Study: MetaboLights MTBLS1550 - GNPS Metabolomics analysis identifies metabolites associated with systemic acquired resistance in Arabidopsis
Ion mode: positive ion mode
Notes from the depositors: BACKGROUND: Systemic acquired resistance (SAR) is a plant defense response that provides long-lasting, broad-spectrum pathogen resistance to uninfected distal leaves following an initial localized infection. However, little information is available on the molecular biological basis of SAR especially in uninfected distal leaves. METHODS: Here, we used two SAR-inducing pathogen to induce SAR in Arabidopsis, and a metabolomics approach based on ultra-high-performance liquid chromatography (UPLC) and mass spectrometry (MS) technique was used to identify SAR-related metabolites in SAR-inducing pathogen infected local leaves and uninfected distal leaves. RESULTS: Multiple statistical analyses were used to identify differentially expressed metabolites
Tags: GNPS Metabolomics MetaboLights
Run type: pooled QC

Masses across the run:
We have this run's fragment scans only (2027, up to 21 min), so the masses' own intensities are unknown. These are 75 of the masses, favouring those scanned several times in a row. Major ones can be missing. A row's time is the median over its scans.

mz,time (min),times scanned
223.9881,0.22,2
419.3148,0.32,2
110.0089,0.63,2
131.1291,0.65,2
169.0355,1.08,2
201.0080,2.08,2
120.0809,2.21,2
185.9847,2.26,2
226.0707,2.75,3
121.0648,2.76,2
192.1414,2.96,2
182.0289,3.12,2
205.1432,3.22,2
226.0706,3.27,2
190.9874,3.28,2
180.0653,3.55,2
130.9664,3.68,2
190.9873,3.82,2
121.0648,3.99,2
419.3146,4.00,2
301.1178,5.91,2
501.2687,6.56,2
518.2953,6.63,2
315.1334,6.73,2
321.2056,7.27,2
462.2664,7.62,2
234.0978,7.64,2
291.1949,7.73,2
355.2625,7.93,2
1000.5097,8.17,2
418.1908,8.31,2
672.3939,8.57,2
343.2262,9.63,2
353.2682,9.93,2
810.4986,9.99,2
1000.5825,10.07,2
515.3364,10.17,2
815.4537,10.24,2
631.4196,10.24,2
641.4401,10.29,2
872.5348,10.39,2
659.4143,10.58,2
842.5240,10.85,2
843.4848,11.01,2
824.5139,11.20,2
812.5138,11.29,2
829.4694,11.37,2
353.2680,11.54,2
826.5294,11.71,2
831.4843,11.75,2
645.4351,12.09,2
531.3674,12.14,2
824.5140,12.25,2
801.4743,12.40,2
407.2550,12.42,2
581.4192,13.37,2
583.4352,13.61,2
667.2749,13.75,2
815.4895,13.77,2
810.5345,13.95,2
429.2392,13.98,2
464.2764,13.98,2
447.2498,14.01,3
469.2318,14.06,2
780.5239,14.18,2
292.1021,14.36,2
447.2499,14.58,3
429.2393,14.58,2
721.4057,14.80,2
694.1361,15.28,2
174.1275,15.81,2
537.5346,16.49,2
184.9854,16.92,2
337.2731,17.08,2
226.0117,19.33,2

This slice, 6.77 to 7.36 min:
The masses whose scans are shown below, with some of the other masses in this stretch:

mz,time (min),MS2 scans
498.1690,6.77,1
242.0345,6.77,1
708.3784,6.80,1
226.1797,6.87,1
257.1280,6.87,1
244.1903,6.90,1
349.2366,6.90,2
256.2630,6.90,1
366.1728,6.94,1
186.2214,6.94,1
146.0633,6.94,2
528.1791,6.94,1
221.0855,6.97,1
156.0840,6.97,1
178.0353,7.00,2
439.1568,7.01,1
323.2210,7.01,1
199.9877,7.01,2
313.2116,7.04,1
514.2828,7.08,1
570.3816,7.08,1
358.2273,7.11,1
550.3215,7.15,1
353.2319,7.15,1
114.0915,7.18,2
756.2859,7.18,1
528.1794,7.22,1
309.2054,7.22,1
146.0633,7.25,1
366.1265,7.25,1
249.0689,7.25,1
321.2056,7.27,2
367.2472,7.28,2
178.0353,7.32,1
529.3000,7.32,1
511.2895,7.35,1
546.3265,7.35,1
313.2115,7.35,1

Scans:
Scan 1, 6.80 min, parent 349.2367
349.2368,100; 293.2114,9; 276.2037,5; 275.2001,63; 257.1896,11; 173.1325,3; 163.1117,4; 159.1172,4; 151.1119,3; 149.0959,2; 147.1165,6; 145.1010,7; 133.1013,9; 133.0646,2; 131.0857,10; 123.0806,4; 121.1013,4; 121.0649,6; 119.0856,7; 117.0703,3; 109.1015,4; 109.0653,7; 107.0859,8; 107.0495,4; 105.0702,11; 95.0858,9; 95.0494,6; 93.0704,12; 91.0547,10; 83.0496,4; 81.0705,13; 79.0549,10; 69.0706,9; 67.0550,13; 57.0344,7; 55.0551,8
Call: Composition C21H33O4+; not identified further.
Peaks: 55.0551: C4H7+ | 57.0344: C3H5O+ | 67.0550: C5H7+ | 69.0706: C5H9+ | 79.0549: C6H7+ | 81.0705: C6H9+ | 83.0496: C5H7O+ | 91.0547: C7H7+ | 93.0704: C7H9+ | 95.0494: C6H7O+ | 95.0858: C7H11+ | 105.0702: C8H9+ | 107.0495: C7H7O+ | 107.0859: C8H11+ | 109.0653: C7H9O+ | 109.1015: C8H13+ | 117.0703: C9H9+ | 119.0856: C9H11+ | 121.0649: C8H9O+ | 121.1013: C9H13+ | 123.0806: C8H11O+ | 131.0857: C10H11+ | 133.1013: C10H13+ | 145.1010: C11H13+ | 147.1165: C11H15+ | 151.1119: C10H15O+ (C11H18O3 lost) | 159.1172: C12H15+ (C9H18O4 lost) | 163.1117: C11H15O+ (C10H18O3 lost) | 173.1325: C13H17+ (C8H16O4 lost) | 257.1896: C18H25O+ (C3H8O3 lost) | 293.2114: C18H29O3+ (C3H4O lost) | 349.2368: precursor
Candidates for C21H34O5 [M+H-H2O]+, with the chance of each: CCC=CCC1C(=O)C=CC1CCCCCCCC(=O)OCC(O)CO, p=21% | not listed, p=79%

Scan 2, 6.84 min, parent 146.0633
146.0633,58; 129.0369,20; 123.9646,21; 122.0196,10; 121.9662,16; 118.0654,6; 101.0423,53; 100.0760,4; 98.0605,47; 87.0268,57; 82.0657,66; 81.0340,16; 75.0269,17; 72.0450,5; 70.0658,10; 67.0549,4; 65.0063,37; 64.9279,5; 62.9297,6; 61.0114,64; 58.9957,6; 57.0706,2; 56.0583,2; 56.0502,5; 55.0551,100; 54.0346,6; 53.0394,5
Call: Tentatively 5-methylsulfinylpentyl nitrile, C[S+]([O-])CCCCC#N (C6H11NOS, [M+H]+).
Peaks: 53.0394: C4H5+ (C2H7NOS lost) | 54.0346: C3H4N+ (C3H8OS lost) | 55.0551: C4H7+ (C2H5NOS lost) | 56.0502: C3H6N+ (C3H6OS lost) | 58.9957: C2H3S+ (C4H9NO lost) | 61.0114: C2H5S+ (C4H7NO lost) | 65.0063: CH5OS+ (C5H7N lost) | 67.0549: C5H7+ (CH5NOS lost) | 70.0658: C4H8N+ (C2H4OS lost) | 72.0450: C3H6NO+ (C3H6S lost) | 75.0269: C3H7S+ (C3H5NO lost) | 81.0340: C5H5O+ | 82.0657: C5H8N+ (CH4OS lost) | 87.0268: C4H7S+ (C2H5NO lost) | 98.0605: C5H8NO+ (CH4S lost) | 100.0760: C5H10NO+ (CH2S lost) | 101.0423: C5H9S+ (CH3NO lost) | 129.0369: C6H9OS+ (NH3 lost) | 146.0633: precursor
Candidates for C6H11NOS [M+H]+, with the chance of each: 5-methylsulfinylpentyl nitrile, C[S+]([O-])CCCCC#N, p=65% | not listed, p=35%

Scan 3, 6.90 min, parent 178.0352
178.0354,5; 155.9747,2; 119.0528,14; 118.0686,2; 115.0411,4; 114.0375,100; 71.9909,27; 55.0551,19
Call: Putatively sulforaphane (C6H11NOS2, [M+H]+): C[S+]([O-])CCCCN=C=S.
Peaks: 55.0551: C4H7+ (C2H5NOS2 lost) | 71.9909: C2H2NS+ (C4H10OS lost) | 114.0375: C5H8NS+ from *CCCCN=C=S | 118.0686: C5H12NS+ (COS lost) | 119.0528: C5H11OS+ from *CCCC[S+](C)[O-] | 178.0354: precursor

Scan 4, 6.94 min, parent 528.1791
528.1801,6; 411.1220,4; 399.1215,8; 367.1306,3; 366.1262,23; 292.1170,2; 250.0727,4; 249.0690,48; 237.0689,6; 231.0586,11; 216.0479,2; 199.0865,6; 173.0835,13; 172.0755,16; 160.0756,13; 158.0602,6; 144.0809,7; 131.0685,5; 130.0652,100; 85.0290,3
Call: C26H30N3O7S+; most likely C26H29N3O7S as [M+H]+. No structure assigned.
Peaks: 130.0652: C9H8N+ | 144.0809: C10H10N+ | 158.0602: C10H8NO+ | 160.0756: C10H10NO+ | 172.0755: C11H10NO+ | 173.0835: C11H11NO+• | 199.0865: C12H11N2O+ | 231.0586: C12H11N2OS+ | 237.0689: C11H13N2O2S+ | 249.0690: C12H13N2O2S+ | 411.1220: C18H23N2O7S+ (C8H7N lost) | 528.1801: precursor

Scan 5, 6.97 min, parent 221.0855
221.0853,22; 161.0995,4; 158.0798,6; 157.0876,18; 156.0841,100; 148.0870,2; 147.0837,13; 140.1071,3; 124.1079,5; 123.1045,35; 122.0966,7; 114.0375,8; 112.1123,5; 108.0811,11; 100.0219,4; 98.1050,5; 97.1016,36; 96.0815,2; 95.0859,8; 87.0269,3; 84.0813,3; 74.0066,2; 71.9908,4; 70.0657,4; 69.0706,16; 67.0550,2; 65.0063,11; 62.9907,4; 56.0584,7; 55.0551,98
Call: [M+H]+ of C9H17NOS2, probably 7-Methylsulfinylheptyl isothiocyanate, C[S+]([O-])CCCCCCCN=C=S. The selected precursor is its M+1 isotope peak.

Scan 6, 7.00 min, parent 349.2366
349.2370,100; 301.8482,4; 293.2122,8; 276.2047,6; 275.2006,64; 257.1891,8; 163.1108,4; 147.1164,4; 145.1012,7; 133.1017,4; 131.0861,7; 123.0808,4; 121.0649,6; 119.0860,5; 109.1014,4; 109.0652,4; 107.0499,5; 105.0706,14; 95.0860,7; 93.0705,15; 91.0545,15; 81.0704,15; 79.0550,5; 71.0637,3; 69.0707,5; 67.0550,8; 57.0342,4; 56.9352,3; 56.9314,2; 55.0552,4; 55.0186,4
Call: Composition C21H33O4+; not identified further.
Peaks: 55.0186: C3H3O+ | 55.0552: C4H7+ | 57.0342: C3H5O+ | 67.0550: C5H7+ | 69.0707: C5H9+ | 79.0550: C6H7+ | 81.0704: C6H9+ | 91.0545: C7H7+ | 93.0705: C7H9+ | 95.0860: C7H11+ | 105.0706: C8H9+ | 107.0499: C7H7O+ | 109.0652: C7H9O+ | 109.1014: C8H13+ | 119.0860: C9H11+ | 121.0649: C8H9O+ | 123.0808: C8H11O+ | 131.0861: C10H11+ | 133.1017: C10H13+ | 145.1012: C11H13+ | 147.1164: C11H15+ | 275.2006: C18H27O2+ (C3H6O2 lost) | 293.2122: C18H29O3+ (C3H4O lost) | 349.2370: precursor
Candidates for C21H34O5 [M+H-H2O]+, with the chance of each: CCC=CCC1C(=O)C=CC1CCCCCCCC(=O)OCC(O)CO, p=21% | not listed, p=79%

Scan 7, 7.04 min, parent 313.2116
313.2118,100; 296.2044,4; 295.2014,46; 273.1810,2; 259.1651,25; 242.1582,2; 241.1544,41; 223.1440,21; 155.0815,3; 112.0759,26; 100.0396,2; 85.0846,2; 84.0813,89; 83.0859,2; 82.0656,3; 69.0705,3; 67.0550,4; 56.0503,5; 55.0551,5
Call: Composition C16H29N2O4+; not identified further.
Peaks: 55.0551: C4H7+ | 56.0503: C3H6N+ | 67.0550: C5H7+ | 84.0813: C5H10N+ | 112.0759: C6H10NO+ | 223.1440: C12H19N2O2+ (C4H10O2 lost) | 241.1544: C12H21N2O3+ (C4H8O lost) | 259.1651: C12H23N2O4+ (C4H6 lost) | 295.2014: C16H27N2O3+ (H2O lost) | 313.2118: precursor

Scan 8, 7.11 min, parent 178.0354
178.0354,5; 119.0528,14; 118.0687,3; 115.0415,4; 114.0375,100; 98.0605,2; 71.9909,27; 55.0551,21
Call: sulforaphane, C6H11NOS2, [M+H]+, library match (level 2). SMILES C[S+]([O-])CCCCN=C=S.
Peaks: 55.0551: C4H7+ (C2H5NOS2 lost) | 71.9909: C2H2NS+ (C4H10OS lost) | 98.0605: C5H8NO+ (CH4S2 lost) | 114.0375: C5H8NS+ from *CCCCN=C=S | 118.0687: C5H12NS+ (COS lost) | 119.0528: C5H11OS+ from *CCCC[S+](C)[O-] | 178.0354: precursor

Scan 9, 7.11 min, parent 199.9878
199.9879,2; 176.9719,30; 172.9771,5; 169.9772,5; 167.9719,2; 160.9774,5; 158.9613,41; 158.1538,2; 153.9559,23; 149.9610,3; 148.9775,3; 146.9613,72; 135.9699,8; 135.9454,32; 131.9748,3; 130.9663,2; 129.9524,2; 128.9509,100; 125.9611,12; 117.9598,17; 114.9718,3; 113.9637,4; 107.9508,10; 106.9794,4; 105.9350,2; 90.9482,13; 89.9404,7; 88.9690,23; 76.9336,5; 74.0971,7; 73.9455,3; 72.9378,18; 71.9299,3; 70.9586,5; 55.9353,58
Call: Reads as inorganic or metal-containing ion.

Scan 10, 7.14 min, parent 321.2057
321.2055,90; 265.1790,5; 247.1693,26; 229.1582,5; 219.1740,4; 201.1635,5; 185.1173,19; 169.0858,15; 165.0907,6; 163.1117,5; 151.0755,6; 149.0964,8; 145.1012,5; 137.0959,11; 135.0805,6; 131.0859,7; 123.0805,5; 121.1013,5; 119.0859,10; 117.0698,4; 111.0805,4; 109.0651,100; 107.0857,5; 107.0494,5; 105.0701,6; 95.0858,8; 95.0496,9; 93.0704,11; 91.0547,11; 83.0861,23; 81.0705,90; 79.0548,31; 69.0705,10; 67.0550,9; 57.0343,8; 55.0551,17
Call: Composition C19H29O4+; not identified further.
Peaks: 55.0551: C4H7+ | 57.0343: C3H5O+ | 67.0550: C5H7+ | 69.0705: C5H9+ | 79.0548: C6H7+ | 81.0705: C6H9+ | 83.0861: C6H11+ | 91.0547: C7H7+ | 93.0704: C7H9+ | 95.0496: C6H7O+ | 95.0858: C7H11+ | 105.0701: C8H9+ | 107.0494: C7H7O+ | 107.0857: C8H11+ | 109.0651: C7H9O+ | 111.0805: C7H11O+ | 117.0698: C9H9+ | 119.0859: C9H11+ | 121.1013: C9H13+ | 123.0805: C8H11O+ (C11H18O3 lost) | 131.0859: C10H11+ (C9H18O4 lost) | 135.0805: C9H11O+ (C10H18O3 lost) | 137.0959: C9H13O+ (C10H16O3 lost) | 145.1012: C11H13+ (C8H16O4 lost) | 149.0964: C10H13O+ (C9H16O3 lost) | 151.0755: C9H11O2+ (C10H18O2 lost) | 163.1117: C11H15O+ (C8H14O3 lost) | 165.0907: C10H13O2+ (C9H16O2 lost) | 169.0858: C9H13O3+ (C10H16O lost) | 185.1173: C10H17O3+ (C9H12O lost) | 201.1635: C15H21+ (C4H8O4 lost) | 219.1740: C15H23O+ (C4H6O3 lost) | 229.1582: C16H21O+ (C3H8O3 lost) | 247.1693: C16H23O2+ (C3H6O2 lost) | 321.2055: precursor

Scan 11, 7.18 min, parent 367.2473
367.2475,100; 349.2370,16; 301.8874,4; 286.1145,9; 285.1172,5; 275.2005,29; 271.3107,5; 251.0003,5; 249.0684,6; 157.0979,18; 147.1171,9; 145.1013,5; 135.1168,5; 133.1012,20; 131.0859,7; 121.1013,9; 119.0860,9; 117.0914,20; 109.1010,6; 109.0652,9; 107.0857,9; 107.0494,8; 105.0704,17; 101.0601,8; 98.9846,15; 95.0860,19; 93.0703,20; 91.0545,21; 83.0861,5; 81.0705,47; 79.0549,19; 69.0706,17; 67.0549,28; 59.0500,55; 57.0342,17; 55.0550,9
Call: Composition C21H35O5+; not identified further.
Peaks: 55.0550: C4H7+ | 57.0342: C3H5O+ | 59.0500: C3H7O+ | 67.0549: C5H7+ | 69.0706: C5H9+ | 79.0549: C6H7+ | 81.0705: C6H9+ | 83.0861: C6H11+ | 91.0545: C7H7+ | 93.0703: C7H9+ | 95.0860: C7H11+ | 101.0601: C5H9O2+ | 105.0704: C8H9+ | 107.0494: C7H7O+ | 107.0857: C8H11+ | 109.0652: C7H9O+ | 109.1010: C8H13+ | 117.0914: C6H13O2+ | 119.0860: C9H11+ | 121.1013: C9H13+ | 131.0859: C10H11+ | 133.1012: C10H13+ | 135.1168: C10H15+ | 145.1013: C11H13+ | 147.1171: C11H15+ | 275.2005: C18H27O2+ (C3H8O3 lost) | 349.2370: C21H33O4+ (H2O lost) | 367.2475: precursor

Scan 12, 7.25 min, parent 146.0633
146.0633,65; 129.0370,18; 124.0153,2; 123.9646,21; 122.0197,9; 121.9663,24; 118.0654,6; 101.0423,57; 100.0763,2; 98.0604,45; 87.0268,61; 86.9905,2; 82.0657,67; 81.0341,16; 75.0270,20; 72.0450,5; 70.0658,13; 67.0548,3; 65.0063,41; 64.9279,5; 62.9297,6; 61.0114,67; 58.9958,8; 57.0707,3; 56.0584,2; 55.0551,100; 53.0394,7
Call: Tentatively 5-methylsulfinylpentyl nitrile, C[S+]([O-])CCCCC#N (C6H11NOS, [M+H]+).
Peaks: 53.0394: C4H5+ (C2H7NOS lost) | 55.0551: C4H7+ (C2H5NOS lost) | 58.9958: C2H3S+ (C4H9NO lost) | 61.0114: C2H5S+ (C4H7NO lost) | 65.0063: CH5OS+ (C5H7N lost) | 70.0658: C4H8N+ (C2H4OS lost) | 72.0450: C3H6NO+ (C3H6S lost) | 75.0270: C3H7S+ (C3H5NO lost) | 81.0341: C5H5O+ | 82.0657: C5H8N+ (CH4OS lost) | 87.0268: C4H7S+ (C2H5NO lost) | 98.0604: C5H8NO+ (CH4S lost) | 101.0423: C5H9S+ (CH3NO lost) | 129.0370: C6H9OS+ (NH3 lost) | 146.0633: precursor
Candidates for C6H11NOS [M+H]+, with the chance of each: 5-methylsulfinylpentyl nitrile, C[S+]([O-])CCCCC#N, p=54% | not listed, p=46%

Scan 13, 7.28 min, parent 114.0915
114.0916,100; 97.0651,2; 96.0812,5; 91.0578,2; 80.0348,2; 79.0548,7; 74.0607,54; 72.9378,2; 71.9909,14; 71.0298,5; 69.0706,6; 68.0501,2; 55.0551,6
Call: Composition C6H12NO+; not identified further.
Peaks: 55.0551: C4H7+ (C2H5NO lost) | 69.0706: C5H9+ (CH3NO lost) | 74.0607: C3H8NO+ (C3H4 lost) | 79.0548: C6H7+ (H2O + NH3 lost) | 96.0812: C6H10N+ (H2O lost) | 97.0651: C6H9O+ (NH3 lost) | 114.0916: precursor

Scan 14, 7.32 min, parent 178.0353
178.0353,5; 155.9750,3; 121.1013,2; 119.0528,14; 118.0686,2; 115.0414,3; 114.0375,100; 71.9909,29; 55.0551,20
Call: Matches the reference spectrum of sulforaphane. Formula C6H11NOS2, ion [M+H]+, structure C[S+]([O-])CCCCN=C=S.
Peaks: 55.0551: C4H7+ (C2H5NOS2 lost) | 71.9909: C2H2NS+ (C4H10OS lost) | 114.0375: C5H8NS+ from *CCCCN=C=S | 118.0686: C5H12NS+ (COS lost) | 119.0528: C5H11OS+ from *CCCC[S+](C)[O-] | 178.0353: precursor

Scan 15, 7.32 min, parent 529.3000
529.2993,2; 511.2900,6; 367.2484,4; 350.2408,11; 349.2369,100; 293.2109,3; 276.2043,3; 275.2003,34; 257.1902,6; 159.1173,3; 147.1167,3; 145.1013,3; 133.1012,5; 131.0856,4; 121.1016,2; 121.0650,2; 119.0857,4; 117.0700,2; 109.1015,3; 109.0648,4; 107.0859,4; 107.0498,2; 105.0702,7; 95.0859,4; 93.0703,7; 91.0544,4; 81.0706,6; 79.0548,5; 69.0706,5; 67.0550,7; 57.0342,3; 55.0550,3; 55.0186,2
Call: C27H45O10+; most likely C27H44O10 as [M+H]+. No structure assigned.

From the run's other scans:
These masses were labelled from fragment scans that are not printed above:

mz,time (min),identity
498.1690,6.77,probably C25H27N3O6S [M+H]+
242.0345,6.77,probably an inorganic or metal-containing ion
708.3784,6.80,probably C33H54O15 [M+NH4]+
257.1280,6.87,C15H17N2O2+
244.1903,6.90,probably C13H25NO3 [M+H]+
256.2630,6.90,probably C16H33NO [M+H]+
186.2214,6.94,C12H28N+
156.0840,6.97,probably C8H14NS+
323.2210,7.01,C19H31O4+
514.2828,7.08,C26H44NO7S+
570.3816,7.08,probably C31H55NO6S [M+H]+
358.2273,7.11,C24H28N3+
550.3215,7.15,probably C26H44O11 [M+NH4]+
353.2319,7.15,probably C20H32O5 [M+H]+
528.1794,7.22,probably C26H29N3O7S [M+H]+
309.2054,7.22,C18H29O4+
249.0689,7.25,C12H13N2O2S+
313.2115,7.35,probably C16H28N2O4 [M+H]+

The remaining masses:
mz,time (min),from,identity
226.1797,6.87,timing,probably [M+H-H2O]+ of the molecule that gives 244.1903 (C13H25NO3)
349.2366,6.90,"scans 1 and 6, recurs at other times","C21H33O4+ (perhaps background, or a peak's tail)"
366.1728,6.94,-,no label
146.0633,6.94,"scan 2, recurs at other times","tentatively 5-methylsulfinylpentyl nitrile, C6H11NOS [M+H]+ (perhaps background, or a peak's tail)"
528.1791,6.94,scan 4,probably C26H29N3O7S [M+H]+
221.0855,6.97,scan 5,perhaps an isotope peak of C9H18NOS2+
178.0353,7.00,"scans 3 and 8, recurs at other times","putatively sulforaphane, C6H11NOS2 [M+H]+ (perhaps background, or a peak's tail)"
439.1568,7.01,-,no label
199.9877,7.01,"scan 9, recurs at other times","probably an inorganic or metal-containing ion (perhaps background, or a peak's tail)"
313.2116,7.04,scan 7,C16H29N2O4+
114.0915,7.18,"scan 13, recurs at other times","C6H12NO+ (perhaps background, or a peak's tail)"
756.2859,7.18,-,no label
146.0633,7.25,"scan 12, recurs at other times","tentatively 5-methylsulfinylpentyl nitrile, C6H11NOS [M+H]+ (perhaps background, or a peak's tail)"
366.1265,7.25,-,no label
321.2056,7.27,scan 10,C19H29O4+
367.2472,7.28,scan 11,C21H35O5+
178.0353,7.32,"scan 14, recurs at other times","putatively sulforaphane, C6H11NOS2 [M+H]+ (perhaps background, or a peak's tail)"
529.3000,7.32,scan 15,probably C27H44O10 [M+H]+
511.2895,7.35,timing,probably [M+H-H2O]+ of the molecule that gives 529.3000 (C27H44O10)
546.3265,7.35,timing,probably [M+NH4]+ of the molecule that gives 529.3000 (C27H44O10)

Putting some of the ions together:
- At 6.90 min, 2 masses probably come from one molecule, C13H25NO3: 244.1903 [M+H]+ and 226.1797 [M+H-H2O]+.
- At 7.32 min, 3 masses probably come from one molecule, C27H44O10: 529.3000 [M+H]+, 546.3265 [M+NH4]+ and 511.2895 [M+H-H2O]+.